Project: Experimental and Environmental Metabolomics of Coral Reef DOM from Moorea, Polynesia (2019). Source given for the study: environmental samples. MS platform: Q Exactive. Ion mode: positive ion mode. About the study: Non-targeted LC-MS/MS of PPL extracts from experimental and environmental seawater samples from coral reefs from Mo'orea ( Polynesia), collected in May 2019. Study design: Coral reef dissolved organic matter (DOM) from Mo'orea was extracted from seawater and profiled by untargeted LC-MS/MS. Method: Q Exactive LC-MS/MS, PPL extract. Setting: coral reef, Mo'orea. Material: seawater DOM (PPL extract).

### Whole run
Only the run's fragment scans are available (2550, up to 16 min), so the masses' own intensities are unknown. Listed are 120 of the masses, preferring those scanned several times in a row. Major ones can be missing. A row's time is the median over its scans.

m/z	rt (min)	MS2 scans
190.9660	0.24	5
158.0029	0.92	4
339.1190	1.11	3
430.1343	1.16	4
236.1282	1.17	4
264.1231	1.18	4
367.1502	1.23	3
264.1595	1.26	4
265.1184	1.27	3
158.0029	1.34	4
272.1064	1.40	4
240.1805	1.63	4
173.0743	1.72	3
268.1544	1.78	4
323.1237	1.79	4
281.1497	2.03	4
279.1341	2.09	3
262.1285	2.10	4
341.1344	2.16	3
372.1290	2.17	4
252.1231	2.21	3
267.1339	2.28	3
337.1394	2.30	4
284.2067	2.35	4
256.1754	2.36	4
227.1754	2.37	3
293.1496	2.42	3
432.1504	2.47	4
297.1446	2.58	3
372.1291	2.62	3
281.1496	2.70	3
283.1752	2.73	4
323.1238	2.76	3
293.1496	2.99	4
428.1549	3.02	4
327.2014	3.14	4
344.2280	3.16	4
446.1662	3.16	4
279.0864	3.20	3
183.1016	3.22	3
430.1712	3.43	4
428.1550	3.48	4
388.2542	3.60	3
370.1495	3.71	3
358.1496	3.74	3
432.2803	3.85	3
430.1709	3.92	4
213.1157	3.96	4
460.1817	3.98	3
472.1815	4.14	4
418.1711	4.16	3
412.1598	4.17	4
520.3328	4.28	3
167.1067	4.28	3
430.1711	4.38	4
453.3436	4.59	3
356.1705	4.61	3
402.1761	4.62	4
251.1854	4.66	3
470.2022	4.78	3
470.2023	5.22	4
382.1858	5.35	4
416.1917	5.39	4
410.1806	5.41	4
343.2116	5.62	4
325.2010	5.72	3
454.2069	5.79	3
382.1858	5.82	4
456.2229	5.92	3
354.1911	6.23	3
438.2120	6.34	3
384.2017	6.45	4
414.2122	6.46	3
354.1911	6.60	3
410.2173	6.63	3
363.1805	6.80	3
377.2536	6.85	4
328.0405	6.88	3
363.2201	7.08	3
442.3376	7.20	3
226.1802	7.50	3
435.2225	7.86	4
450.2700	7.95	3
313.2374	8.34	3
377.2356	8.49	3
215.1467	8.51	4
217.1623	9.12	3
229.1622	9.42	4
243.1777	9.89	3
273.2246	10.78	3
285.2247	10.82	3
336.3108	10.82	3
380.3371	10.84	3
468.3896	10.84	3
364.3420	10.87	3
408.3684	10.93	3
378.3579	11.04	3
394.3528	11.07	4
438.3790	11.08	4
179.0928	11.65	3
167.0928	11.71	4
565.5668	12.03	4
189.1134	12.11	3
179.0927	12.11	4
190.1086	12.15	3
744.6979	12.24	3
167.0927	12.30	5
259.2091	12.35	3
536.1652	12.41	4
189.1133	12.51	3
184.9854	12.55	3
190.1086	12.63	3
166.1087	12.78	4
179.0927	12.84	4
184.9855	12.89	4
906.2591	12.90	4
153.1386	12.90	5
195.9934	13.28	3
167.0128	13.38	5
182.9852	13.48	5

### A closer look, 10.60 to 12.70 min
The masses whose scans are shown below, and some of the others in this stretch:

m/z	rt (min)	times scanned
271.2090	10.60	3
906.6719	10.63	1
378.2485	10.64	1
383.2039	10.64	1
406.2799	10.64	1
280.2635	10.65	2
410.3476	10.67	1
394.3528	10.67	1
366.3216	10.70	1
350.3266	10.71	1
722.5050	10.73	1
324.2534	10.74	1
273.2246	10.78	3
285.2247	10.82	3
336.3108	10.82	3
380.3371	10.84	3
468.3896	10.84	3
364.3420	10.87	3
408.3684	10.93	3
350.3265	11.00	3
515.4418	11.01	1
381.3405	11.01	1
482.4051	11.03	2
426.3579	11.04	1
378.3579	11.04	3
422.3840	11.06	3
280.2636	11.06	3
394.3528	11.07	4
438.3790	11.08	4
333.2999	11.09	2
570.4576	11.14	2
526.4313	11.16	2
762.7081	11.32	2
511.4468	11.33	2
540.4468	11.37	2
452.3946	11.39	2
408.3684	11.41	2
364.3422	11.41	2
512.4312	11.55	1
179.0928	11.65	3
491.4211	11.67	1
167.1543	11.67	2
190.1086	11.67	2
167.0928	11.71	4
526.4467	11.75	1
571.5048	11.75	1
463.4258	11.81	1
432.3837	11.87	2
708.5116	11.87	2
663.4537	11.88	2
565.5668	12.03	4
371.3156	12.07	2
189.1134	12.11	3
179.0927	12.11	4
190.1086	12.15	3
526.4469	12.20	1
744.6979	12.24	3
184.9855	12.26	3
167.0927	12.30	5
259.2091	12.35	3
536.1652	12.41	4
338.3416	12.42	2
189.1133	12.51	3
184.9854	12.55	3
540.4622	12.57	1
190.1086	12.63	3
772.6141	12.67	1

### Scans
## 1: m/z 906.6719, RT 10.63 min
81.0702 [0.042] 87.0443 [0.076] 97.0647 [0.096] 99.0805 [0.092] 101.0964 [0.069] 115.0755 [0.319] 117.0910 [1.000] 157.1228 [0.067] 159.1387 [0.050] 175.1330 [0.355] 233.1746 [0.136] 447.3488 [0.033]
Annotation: Likely CC(O)COC(C)COC(C)COC(C)COC(C)COC(C)COC(C)COC(C)COC(C)COC(C)COC(C)COC(C)COC(C)COC(C)COC(C)CO (C45H92O16, [M+NH4]+). Likely class: Organooxygen compounds.
Peak assignments: 233.1746 = C12H25O4+; 175.1330 = C9H19O3+; 159.1387 = C9H19O2+; 157.1228 = C9H17O2+; 117.0910 = C6H13O2+; 115.0755 = C6H11O2+; 101.0964 = C6H13O+; 99.0805 = C6H11O+; 97.0647 = C6H9O+; 87.0443 = C4H7O2+; 81.0702 = C6H9+
Structure candidates for C45H92O16 [M+NH4]+, most likely first: 77% CC(O)COC(C)COC(C)COC(C)COC(C)COC(C)COC(C)COC(C)COC(C)COC(C)COC(C)COC(C)COC(C)COC(C)COC(C)CO; 23% something else

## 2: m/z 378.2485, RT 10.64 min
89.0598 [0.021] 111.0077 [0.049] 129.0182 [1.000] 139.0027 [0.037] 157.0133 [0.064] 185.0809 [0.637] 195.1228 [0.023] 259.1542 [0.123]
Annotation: [M+NH4]+, C18H32O7, CCCCOC(=O)CC(O)(CC(=O)OCCCC)C(=O)OCCCC, Tributyl citrate [level 2] Regioisomers cannot be ruled out by MS2. Class: Organic acids and derivatives > Carboxylic acids and derivatives.
Peak assignments: 259.1542 = C13H23O5+; 185.0809 = C9H13O4+; 157.0133 = C6H5O5+; 129.0182 = C5H5O4+; 111.0077 = C5H3O3+

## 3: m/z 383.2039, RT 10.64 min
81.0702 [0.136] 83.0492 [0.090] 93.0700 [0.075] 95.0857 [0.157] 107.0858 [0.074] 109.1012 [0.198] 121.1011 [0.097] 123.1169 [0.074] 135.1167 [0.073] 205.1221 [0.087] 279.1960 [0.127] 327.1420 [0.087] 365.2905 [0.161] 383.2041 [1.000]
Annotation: Elutes with scan 2, and the two masses fit one molecule, C18H32O7, as [M+NH4]+ there and [M+Na]+ here. Tentatively Tributyl citrate, CCCCOC(=O)CC(O)(CC(=O)OCCCC)C(=O)OCCCC or a related isomer (C18H32O7, [M+Na]+). A better scan would help confirm this.
Peak assignments: 383.2041 = precursor; 327.1420 = C14H24NaO7+; 279.1960 = C17H27O3+; 205.1221 = C13H17O2+; 135.1167 = C10H15+; 123.1169 = C9H15+; 121.1011 = C9H13+; 109.1012 = C8H13+; 107.0858 = C8H11+; 95.0857 = C7H11+; 93.0700 = C7H9+; 83.0492 = C5H7O+; 81.0702 = C6H9+
Structure candidates for C18H32O7 [M+Na]+, most likely first: 10% Tributyl citrate, CCCCOC(=O)CC(O)(CC(=O)OCCCC)C(=O)OCCCC; 90% something else

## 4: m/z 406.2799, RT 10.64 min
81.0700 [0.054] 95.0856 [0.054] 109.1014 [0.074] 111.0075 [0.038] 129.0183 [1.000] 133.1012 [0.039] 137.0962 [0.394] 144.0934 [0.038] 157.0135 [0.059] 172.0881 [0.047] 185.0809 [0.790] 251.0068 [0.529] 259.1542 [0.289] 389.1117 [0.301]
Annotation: Tentatively CCCCCCOC(=O)C(O)(CC(=O)OCCCC)CC(=O)OCCCC or a related isomer (C20H36O7, [M+NH4]+). Likely class: Carboxylic acids and derivatives.
Peak assignments: 259.1542 = C13H23O5+; 185.0809 = C9H13O4+; 157.0135 = C6H5O5+; 137.0962 = C9H13O+; 129.0183 = C5H5O4+; 109.1014 = C8H13+; 95.0856 = C7H11+; 81.0700 = C6H9+
Structure candidates for C20H36O7 [M+NH4]+, most likely first: 25% CCCCCCOC(=O)C(O)(CC(=O)OCCCC)CC(=O)OCCCC; 10% CCCCCCOC(=O)CC(O)(CC(=O)OCCCC)C(=O)OCCCC (in silico); 65% something else

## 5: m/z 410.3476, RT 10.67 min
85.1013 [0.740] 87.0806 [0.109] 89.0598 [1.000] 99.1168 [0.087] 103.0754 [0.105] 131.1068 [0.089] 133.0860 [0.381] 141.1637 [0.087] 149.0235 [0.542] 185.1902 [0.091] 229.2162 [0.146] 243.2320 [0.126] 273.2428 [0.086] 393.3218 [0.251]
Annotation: Tentatively 2-[2-[2-[2-(2-undecoxyethoxy)ethoxy]ethoxy]ethoxy]ethanol, CCCCCCCCCCCOCCOCCOCCOCCOCCO or a related isomer (C21H44O6, [M+NH4]+). Likely class: Organooxygen compounds.
Peak assignments: 393.3218 = C21H45O6+; 185.1902 = C12H25O+; 141.1637 = C10H21+; 131.1068 = C7H15O2+; 103.0754 = C5H11O2+; 99.1168 = C7H15+; 87.0806 = C5H11O+; 85.1013 = C6H13+

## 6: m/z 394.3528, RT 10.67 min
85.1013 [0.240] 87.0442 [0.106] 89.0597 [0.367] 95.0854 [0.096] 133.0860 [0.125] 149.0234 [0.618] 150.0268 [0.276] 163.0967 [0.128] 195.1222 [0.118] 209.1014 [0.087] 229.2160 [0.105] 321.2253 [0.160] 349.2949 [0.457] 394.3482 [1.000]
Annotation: Mass differences fit C2H7N to 349.2949. By mass alone: 163.0967 C7H15O4+, 133.0860 C6H13O3+, 95.0854 C7H11+, 89.0597 C4H9O2+, 87.0442 C4H7O2+, 85.1013 C6H13+. Possible markers: 133.0860 (polyethylene glycol unit), 89.0597 (polyethylene glycol unit). No formula scored well. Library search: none.

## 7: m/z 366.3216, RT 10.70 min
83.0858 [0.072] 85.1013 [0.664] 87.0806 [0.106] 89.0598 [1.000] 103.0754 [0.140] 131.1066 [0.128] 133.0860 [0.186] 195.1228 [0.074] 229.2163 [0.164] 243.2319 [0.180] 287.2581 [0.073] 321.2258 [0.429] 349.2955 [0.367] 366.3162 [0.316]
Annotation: Ion formula probably C19H44NO5+.
Peak assignments: 349.2955 = C19H41O5+; 287.2581 = C17H35O3+; 195.1228 = C8H19O5+; 131.1066 = C7H15O2+; 103.0754 = C5H11O2+; 87.0806 = C5H11O+; 85.1013 = C6H13+; 83.0858 = C6H11+

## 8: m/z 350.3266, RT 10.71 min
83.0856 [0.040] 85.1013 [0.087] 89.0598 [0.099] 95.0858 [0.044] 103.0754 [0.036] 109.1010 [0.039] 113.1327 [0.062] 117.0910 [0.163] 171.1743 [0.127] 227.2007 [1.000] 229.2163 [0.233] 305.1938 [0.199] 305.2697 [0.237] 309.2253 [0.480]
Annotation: Ion formula probably C19H44NO4+. Some main peaks are unassigned, so the spectrum may be mixed.

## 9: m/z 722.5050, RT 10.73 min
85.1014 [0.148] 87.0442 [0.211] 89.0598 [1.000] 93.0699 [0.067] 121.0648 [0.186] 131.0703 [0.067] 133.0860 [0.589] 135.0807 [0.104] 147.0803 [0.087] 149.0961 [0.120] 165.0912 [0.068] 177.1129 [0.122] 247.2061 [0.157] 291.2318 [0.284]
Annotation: Tentatively CCCCCCCCCc1ccc(OCCOCCOCCOCCOCCOCCOCCOCCOCCOCCOCCO)cc1 or a related isomer (C37H68O12, [M+NH4]+). Likely class: Phenol ethers.
Peak assignments: 291.2318 = C19H31O2+; 247.2061 = C17H27O+; 177.1129 = C8H17O4+; 165.0912 = C10H13O2+; 149.0961 = C10H13O+; 147.0803 = C10H11O+; 135.0807 = C9H11O+; 133.0860 = C6H13O3+; 131.0703 = C6H11O3+; 121.0648 = C8H9O+; 93.0699 = C7H9+; 89.0598 = C4H9O2+; 87.0442 = C4H7O2+; 85.1014 = C6H13+
Structure candidates for C37H68O12 [M+NH4]+, most likely first: 37% CCCCCCCCCc1ccc(OCCOCCOCCOCCOCCOCCOCCOCCOCCOCCOCCO)cc1; 11% CCCCCCC(C)(C)c1ccc(OCCOCCOCCOCCOCCOCCOCCOCCOCCOCCOCCO)cc1; 6% CCC(C)CCC(CC)c1ccc(OCCOCCOCCOCCOCCOCCOCCOCCOCCOCCOCCO)cc1; 46% something else

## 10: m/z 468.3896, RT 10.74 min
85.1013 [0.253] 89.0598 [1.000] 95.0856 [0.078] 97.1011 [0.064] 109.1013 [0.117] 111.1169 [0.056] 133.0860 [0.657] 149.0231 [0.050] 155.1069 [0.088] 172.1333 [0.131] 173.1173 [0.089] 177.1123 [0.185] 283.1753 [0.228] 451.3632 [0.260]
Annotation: C24H54NO7+; most likely C24H50O7 as [M+NH4]+. No structure assigned. Likely class: Organooxygen compounds.
Peak assignments: 451.3632 = C24H51O7+; 283.1753 = C12H27O7+; 173.1173 = C9H17O3+; 172.1333 = C9H18NO2+; 155.1069 = C9H15O2+; 111.1169 = C8H15+; 109.1013 = C8H13+; 97.1011 = C7H13+; 95.0856 = C7H11+; 85.1013 = C6H13+
Structure candidates for C24H50O7 [M+NH4]+, most likely first: 38% Hexaethylene glycol monododecyl ether, CCCCCCCCCCCCOCCOCCOCCOCCOCCOCCO; 5% CCCCCCCCCCC(C)OCCOCCOCCOCCOCCOCCO (in silico); 57% something else

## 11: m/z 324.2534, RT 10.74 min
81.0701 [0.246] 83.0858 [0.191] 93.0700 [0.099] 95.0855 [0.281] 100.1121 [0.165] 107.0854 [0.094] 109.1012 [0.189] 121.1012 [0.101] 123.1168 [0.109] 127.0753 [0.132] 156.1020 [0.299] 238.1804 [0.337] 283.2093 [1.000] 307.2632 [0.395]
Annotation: Ion formula probably C19H34NO3+.
Peak assignments: 238.1804 = C14H24NO2+; 156.1020 = C8H14NO2+; 127.0753 = C7H11O2+; 123.1168 = C9H15+; 121.1012 = C9H13+; 109.1012 = C8H13+; 107.0854 = C8H11+; 100.1121 = C6H14N+; 95.0855 = C7H11+; 93.0700 = C7H9+; 83.0858 = C6H11+; 81.0701 = C6H9+

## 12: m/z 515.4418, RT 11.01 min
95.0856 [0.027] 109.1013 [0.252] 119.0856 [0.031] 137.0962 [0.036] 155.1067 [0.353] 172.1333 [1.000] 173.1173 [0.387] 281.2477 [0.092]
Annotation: Candidate ion formulas, none certain: C29H59N2O5+ 0.79. Assuming C29H59N2O5+: peaks explained: 281.2477 C18H33O2+, 173.1173 C9H17O3+, 172.1333 C9H18NO2+, 155.1067 C9H15O2+, 109.1013 C8H13+. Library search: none.

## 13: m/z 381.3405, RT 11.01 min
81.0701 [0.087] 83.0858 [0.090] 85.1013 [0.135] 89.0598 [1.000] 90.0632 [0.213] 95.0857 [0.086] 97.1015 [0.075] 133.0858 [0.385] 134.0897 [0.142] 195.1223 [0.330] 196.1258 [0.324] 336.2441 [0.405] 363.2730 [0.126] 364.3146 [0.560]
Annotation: Tentatively 3,6,9,12-Tetraoxatetracosan-1-ol, CCCCCCCCCCCCOCCOCCOCCOCCO or a related isomer (C20H42O5, [M+NH4]+). The selected precursor is its M+1 isotope peak.

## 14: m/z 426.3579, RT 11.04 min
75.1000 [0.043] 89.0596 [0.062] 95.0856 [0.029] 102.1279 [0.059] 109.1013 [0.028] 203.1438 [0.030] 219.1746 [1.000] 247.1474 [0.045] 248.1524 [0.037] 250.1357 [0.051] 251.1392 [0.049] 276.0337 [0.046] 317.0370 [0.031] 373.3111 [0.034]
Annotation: C25H48NO4+; most likely C25H44O4 as [M+NH4]+. No structure assigned.
Peak assignments: 219.1746 = C15H23O+

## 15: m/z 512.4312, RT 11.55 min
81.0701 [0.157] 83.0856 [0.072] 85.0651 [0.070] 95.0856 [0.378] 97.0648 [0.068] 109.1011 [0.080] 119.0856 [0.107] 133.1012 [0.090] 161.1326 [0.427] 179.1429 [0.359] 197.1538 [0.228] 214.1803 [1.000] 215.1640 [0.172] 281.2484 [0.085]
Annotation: Composition C30H58NO5+; not identified further.
Peak assignments: 281.2484 = C18H33O2+; 215.1640 = C12H23O3+; 214.1803 = C12H24NO2+; 197.1538 = C12H21O2+; 179.1429 = C12H19O+; 161.1326 = C12H17+; 133.1012 = C10H13+; 119.0856 = C9H11+; 109.1011 = C8H13+; 97.0648 = C6H9O+; 95.0856 = C7H11+; 85.0651 = C5H9O+; 83.0856 = C6H11+; 81.0701 = C6H9+

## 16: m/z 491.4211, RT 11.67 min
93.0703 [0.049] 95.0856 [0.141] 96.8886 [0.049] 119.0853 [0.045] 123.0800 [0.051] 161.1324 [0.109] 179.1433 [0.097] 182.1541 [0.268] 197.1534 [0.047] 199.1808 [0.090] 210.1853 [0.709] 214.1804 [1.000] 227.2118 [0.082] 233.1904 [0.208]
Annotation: Composition C30H55N2O3+; not identified further. Another ion of the same compound would help confirm this.
Peak assignments: 233.1904 = C16H25O+; 227.2118 = C13H27N2O+; 214.1804 = C12H24NO2+; 210.1853 = C13H24NO+; 199.1808 = C11H23N2O+; 197.1534 = C12H21O2+; 182.1541 = C11H20NO+; 179.1433 = C12H19O+; 161.1324 = C12H17+; 123.0800 = C8H11O+; 119.0853 = C9H11+; 95.0856 = C7H11+; 93.0703 = C7H9+

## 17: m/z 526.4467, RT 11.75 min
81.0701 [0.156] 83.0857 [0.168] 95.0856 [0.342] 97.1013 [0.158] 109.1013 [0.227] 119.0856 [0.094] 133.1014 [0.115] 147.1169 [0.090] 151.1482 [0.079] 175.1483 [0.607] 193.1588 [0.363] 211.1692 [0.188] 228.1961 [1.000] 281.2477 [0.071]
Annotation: Level 4: C31H60NO5+.
Peak assignments: 281.2477 = C18H33O2+; 228.1961 = C13H26NO2+; 211.1692 = C13H23O2+; 193.1588 = C13H21O+; 175.1483 = C13H19+; 151.1482 = C11H19+; 147.1169 = C11H15+; 133.1014 = C10H13+; 119.0856 = C9H11+; 109.1013 = C8H13+; 97.1013 = C7H13+; 95.0856 = C7H11+; 83.0857 = C6H11+; 81.0701 = C6H9+

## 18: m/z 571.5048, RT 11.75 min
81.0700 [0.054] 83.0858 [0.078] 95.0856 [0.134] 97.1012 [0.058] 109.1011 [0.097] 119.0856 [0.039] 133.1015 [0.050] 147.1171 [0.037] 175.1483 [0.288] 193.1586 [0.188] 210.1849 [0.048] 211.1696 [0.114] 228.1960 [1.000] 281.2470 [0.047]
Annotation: Candidate ion formulas, none certain: C33H67N2O5+ 0.80. Assuming C33H67N2O5+: assigned product ions: 281.2470 C18H33O2+, 228.1960 C13H26NO2+, 211.1696 C13H23O2+, 210.1849 C13H24NO+, 193.1586 C13H21O+, 175.1483 C13H19+, 133.1015 C10H13+, 109.1011 C8H13+, 97.1012 C7H13+, 95.0856 C7H11+, 83.0858 C6H11+, 81.0700 C6H9+. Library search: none.

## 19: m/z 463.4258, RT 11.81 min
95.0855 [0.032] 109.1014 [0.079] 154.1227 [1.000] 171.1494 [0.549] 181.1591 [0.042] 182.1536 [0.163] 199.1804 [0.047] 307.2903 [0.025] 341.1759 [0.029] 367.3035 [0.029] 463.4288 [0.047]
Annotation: Composition C29H55N2O2+; not identified further.
Peak assignments: 463.4288 = precursor; 199.1804 = C11H23N2O+; 182.1536 = C11H20NO+; 181.1591 = C12H21O+; 171.1494 = C9H19N2O+; 154.1227 = C9H16NO+; 109.1014 = C8H13+

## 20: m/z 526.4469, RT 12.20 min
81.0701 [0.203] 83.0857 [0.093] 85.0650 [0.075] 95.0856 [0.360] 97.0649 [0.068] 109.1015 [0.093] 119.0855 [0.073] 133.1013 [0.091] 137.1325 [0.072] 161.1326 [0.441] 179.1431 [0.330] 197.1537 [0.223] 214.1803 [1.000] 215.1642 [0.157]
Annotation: Composition C31H60NO5+; not identified further.
Peak assignments: 215.1642 = C12H23O3+; 214.1803 = C12H24NO2+; 197.1537 = C12H21O2+; 179.1431 = C12H19O+; 161.1326 = C12H17+; 137.1325 = C10H17+; 133.1013 = C10H13+; 119.0855 = C9H11+; 109.1015 = C8H13+; 97.0649 = C6H9O+; 95.0856 = C7H11+; 85.0650 = C5H9O+; 83.0857 = C6H11+; 81.0701 = C6H9+

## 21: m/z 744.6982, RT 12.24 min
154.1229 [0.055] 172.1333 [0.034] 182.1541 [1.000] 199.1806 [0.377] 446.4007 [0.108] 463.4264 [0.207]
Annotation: By mass alone: 154.1229 C9H16NO+. Candidate ion formulas, none certain: C47H90N3O3+ 0.46. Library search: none.

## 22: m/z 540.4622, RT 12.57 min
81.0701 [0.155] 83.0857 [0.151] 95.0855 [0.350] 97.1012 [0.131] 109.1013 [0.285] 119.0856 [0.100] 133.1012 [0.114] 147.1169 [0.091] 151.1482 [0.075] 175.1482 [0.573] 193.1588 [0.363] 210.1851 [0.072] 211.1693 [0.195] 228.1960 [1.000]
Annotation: Ion formula probably C32H62NO5+.
Peak assignments: 228.1960 = C13H26NO2+; 211.1693 = C13H23O2+; 210.1851 = C13H24NO+; 193.1588 = C13H21O+; 175.1482 = C13H19+; 151.1482 = C11H19+; 147.1169 = C11H15+; 133.1012 = C10H13+; 119.0856 = C9H11+; 109.1013 = C8H13+; 97.1012 = C7H13+; 95.0855 = C7H11+; 83.0857 = C6H11+; 81.0701 = C6H9+

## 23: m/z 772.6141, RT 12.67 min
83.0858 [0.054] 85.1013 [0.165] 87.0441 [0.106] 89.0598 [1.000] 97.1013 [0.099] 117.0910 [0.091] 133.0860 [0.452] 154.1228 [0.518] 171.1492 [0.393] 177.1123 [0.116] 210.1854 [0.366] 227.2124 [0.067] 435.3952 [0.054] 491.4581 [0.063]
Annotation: Composition C40H86NO12+; not identified further. Likely class: Organooxygen compounds.
Peak assignments: 210.1854 = C13H24NO+; 177.1123 = C8H17O4+; 154.1228 = C9H16NO+; 133.0860 = C6H13O3+; 117.0910 = C6H13O2+; 97.1013 = C7H13+; 89.0598 = C4H9O2+; 87.0441 = C4H7O2+; 85.1013 = C6H13+; 83.0858 = C6H11+

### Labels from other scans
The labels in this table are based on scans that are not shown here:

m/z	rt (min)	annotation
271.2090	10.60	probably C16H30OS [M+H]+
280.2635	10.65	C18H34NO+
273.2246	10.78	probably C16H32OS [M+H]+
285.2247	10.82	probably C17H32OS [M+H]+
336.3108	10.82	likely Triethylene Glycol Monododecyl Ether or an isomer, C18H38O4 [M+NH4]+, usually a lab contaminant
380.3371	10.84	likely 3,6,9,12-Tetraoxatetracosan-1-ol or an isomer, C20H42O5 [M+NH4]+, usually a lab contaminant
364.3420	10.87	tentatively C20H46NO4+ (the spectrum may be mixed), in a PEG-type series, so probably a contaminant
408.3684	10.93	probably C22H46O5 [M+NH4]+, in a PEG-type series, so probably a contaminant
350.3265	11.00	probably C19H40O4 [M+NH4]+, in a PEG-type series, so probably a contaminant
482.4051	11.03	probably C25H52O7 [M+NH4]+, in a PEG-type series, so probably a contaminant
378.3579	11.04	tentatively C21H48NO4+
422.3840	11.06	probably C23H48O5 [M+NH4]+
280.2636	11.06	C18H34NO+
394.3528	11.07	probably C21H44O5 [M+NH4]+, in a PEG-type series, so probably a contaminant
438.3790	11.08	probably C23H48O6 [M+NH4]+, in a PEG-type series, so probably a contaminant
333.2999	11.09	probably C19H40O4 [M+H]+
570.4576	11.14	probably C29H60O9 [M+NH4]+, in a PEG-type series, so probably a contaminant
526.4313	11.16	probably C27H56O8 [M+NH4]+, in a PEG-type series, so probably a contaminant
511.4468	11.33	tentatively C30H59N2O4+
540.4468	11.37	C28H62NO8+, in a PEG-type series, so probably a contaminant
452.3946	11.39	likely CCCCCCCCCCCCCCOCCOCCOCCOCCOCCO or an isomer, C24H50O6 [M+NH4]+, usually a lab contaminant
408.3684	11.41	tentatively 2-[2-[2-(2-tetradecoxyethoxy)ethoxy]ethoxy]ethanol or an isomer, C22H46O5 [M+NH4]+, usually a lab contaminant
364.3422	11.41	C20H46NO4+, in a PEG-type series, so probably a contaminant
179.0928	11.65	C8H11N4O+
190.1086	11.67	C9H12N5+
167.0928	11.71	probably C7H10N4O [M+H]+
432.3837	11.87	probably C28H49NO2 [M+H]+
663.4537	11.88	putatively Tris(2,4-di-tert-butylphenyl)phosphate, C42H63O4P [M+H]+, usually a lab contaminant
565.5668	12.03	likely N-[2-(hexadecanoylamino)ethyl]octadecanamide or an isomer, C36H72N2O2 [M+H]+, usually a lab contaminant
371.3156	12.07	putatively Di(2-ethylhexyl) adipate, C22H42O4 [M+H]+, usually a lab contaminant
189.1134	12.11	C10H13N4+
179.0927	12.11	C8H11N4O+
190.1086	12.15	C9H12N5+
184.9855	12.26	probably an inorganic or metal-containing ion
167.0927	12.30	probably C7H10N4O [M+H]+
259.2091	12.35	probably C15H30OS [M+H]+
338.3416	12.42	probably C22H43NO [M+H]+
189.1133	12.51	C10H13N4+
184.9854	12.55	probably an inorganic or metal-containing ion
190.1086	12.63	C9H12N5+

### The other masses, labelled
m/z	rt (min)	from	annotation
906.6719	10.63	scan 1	likely CC(O)COC(C)COC(C)COC(C)COC(C)COC(C)COC(C)COC(C)COC(C)COC(C)COC(C)COC(C)COC(C)COC(C)COC(C)CO, C45H92O16 [M+NH4]+, usually a lab contaminant
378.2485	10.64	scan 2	putatively Tributyl citrate, C18H32O7 [M+NH4]+, usually a lab contaminant
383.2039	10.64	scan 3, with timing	probably [M+Na]+ of the molecule that gives 378.2485 (putatively Tributyl citrate), usually a lab contaminant
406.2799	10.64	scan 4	tentatively CCCCCCOC(=O)C(O)(CC(=O)OCCCC)CC(=O)OCCCC or an isomer, C20H36O7 [M+NH4]+, usually a lab contaminant
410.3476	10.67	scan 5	tentatively 2-[2-[2-[2-(2-undecoxyethoxy)ethoxy]ethoxy]ethoxy]ethanol or an isomer, C21H44O6 [M+NH4]+, usually a lab contaminant
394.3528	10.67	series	probably a PEG-type polymer or detergent, one of a series 44.026 Da apart in neutral mass
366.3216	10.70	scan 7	tentatively C19H44NO5+
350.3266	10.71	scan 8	tentatively C19H44NO4+ (the spectrum may be mixed), in a PEG-type series, so probably a contaminant
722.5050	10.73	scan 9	tentatively CCCCCCCCCc1ccc(OCCOCCOCCOCCOCCOCCOCCOCCOCCOCCOCCO)cc1 or an isomer, C37H68O12 [M+NH4]+, usually a lab contaminant
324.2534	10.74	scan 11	tentatively C19H34NO3+
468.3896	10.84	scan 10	probably C24H50O7 [M+NH4]+, in a PEG-type series, so probably a contaminant
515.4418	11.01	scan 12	unlabelled
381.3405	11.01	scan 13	perhaps an isotope peak of C20H46NO5+
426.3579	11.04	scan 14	probably C25H44O4 [M+NH4]+
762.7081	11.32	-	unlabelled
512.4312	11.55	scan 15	C30H58NO5+
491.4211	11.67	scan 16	probably C30H55N2O3+
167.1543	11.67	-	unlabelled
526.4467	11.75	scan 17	C31H60NO5+
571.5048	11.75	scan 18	unlabelled
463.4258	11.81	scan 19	C29H55N2O2+
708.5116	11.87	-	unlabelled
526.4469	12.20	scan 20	C31H60NO5+
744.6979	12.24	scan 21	unlabelled
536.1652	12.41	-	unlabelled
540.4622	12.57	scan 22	tentatively C32H62NO5+
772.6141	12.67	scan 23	C40H86NO12+

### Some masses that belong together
- At 10.64 min, 2 masses probably come from one molecule, putatively Tributyl citrate (C18H32O7), usually a lab contaminant: 378.2485 [M+NH4]+ and 383.2039 [M+Na]+.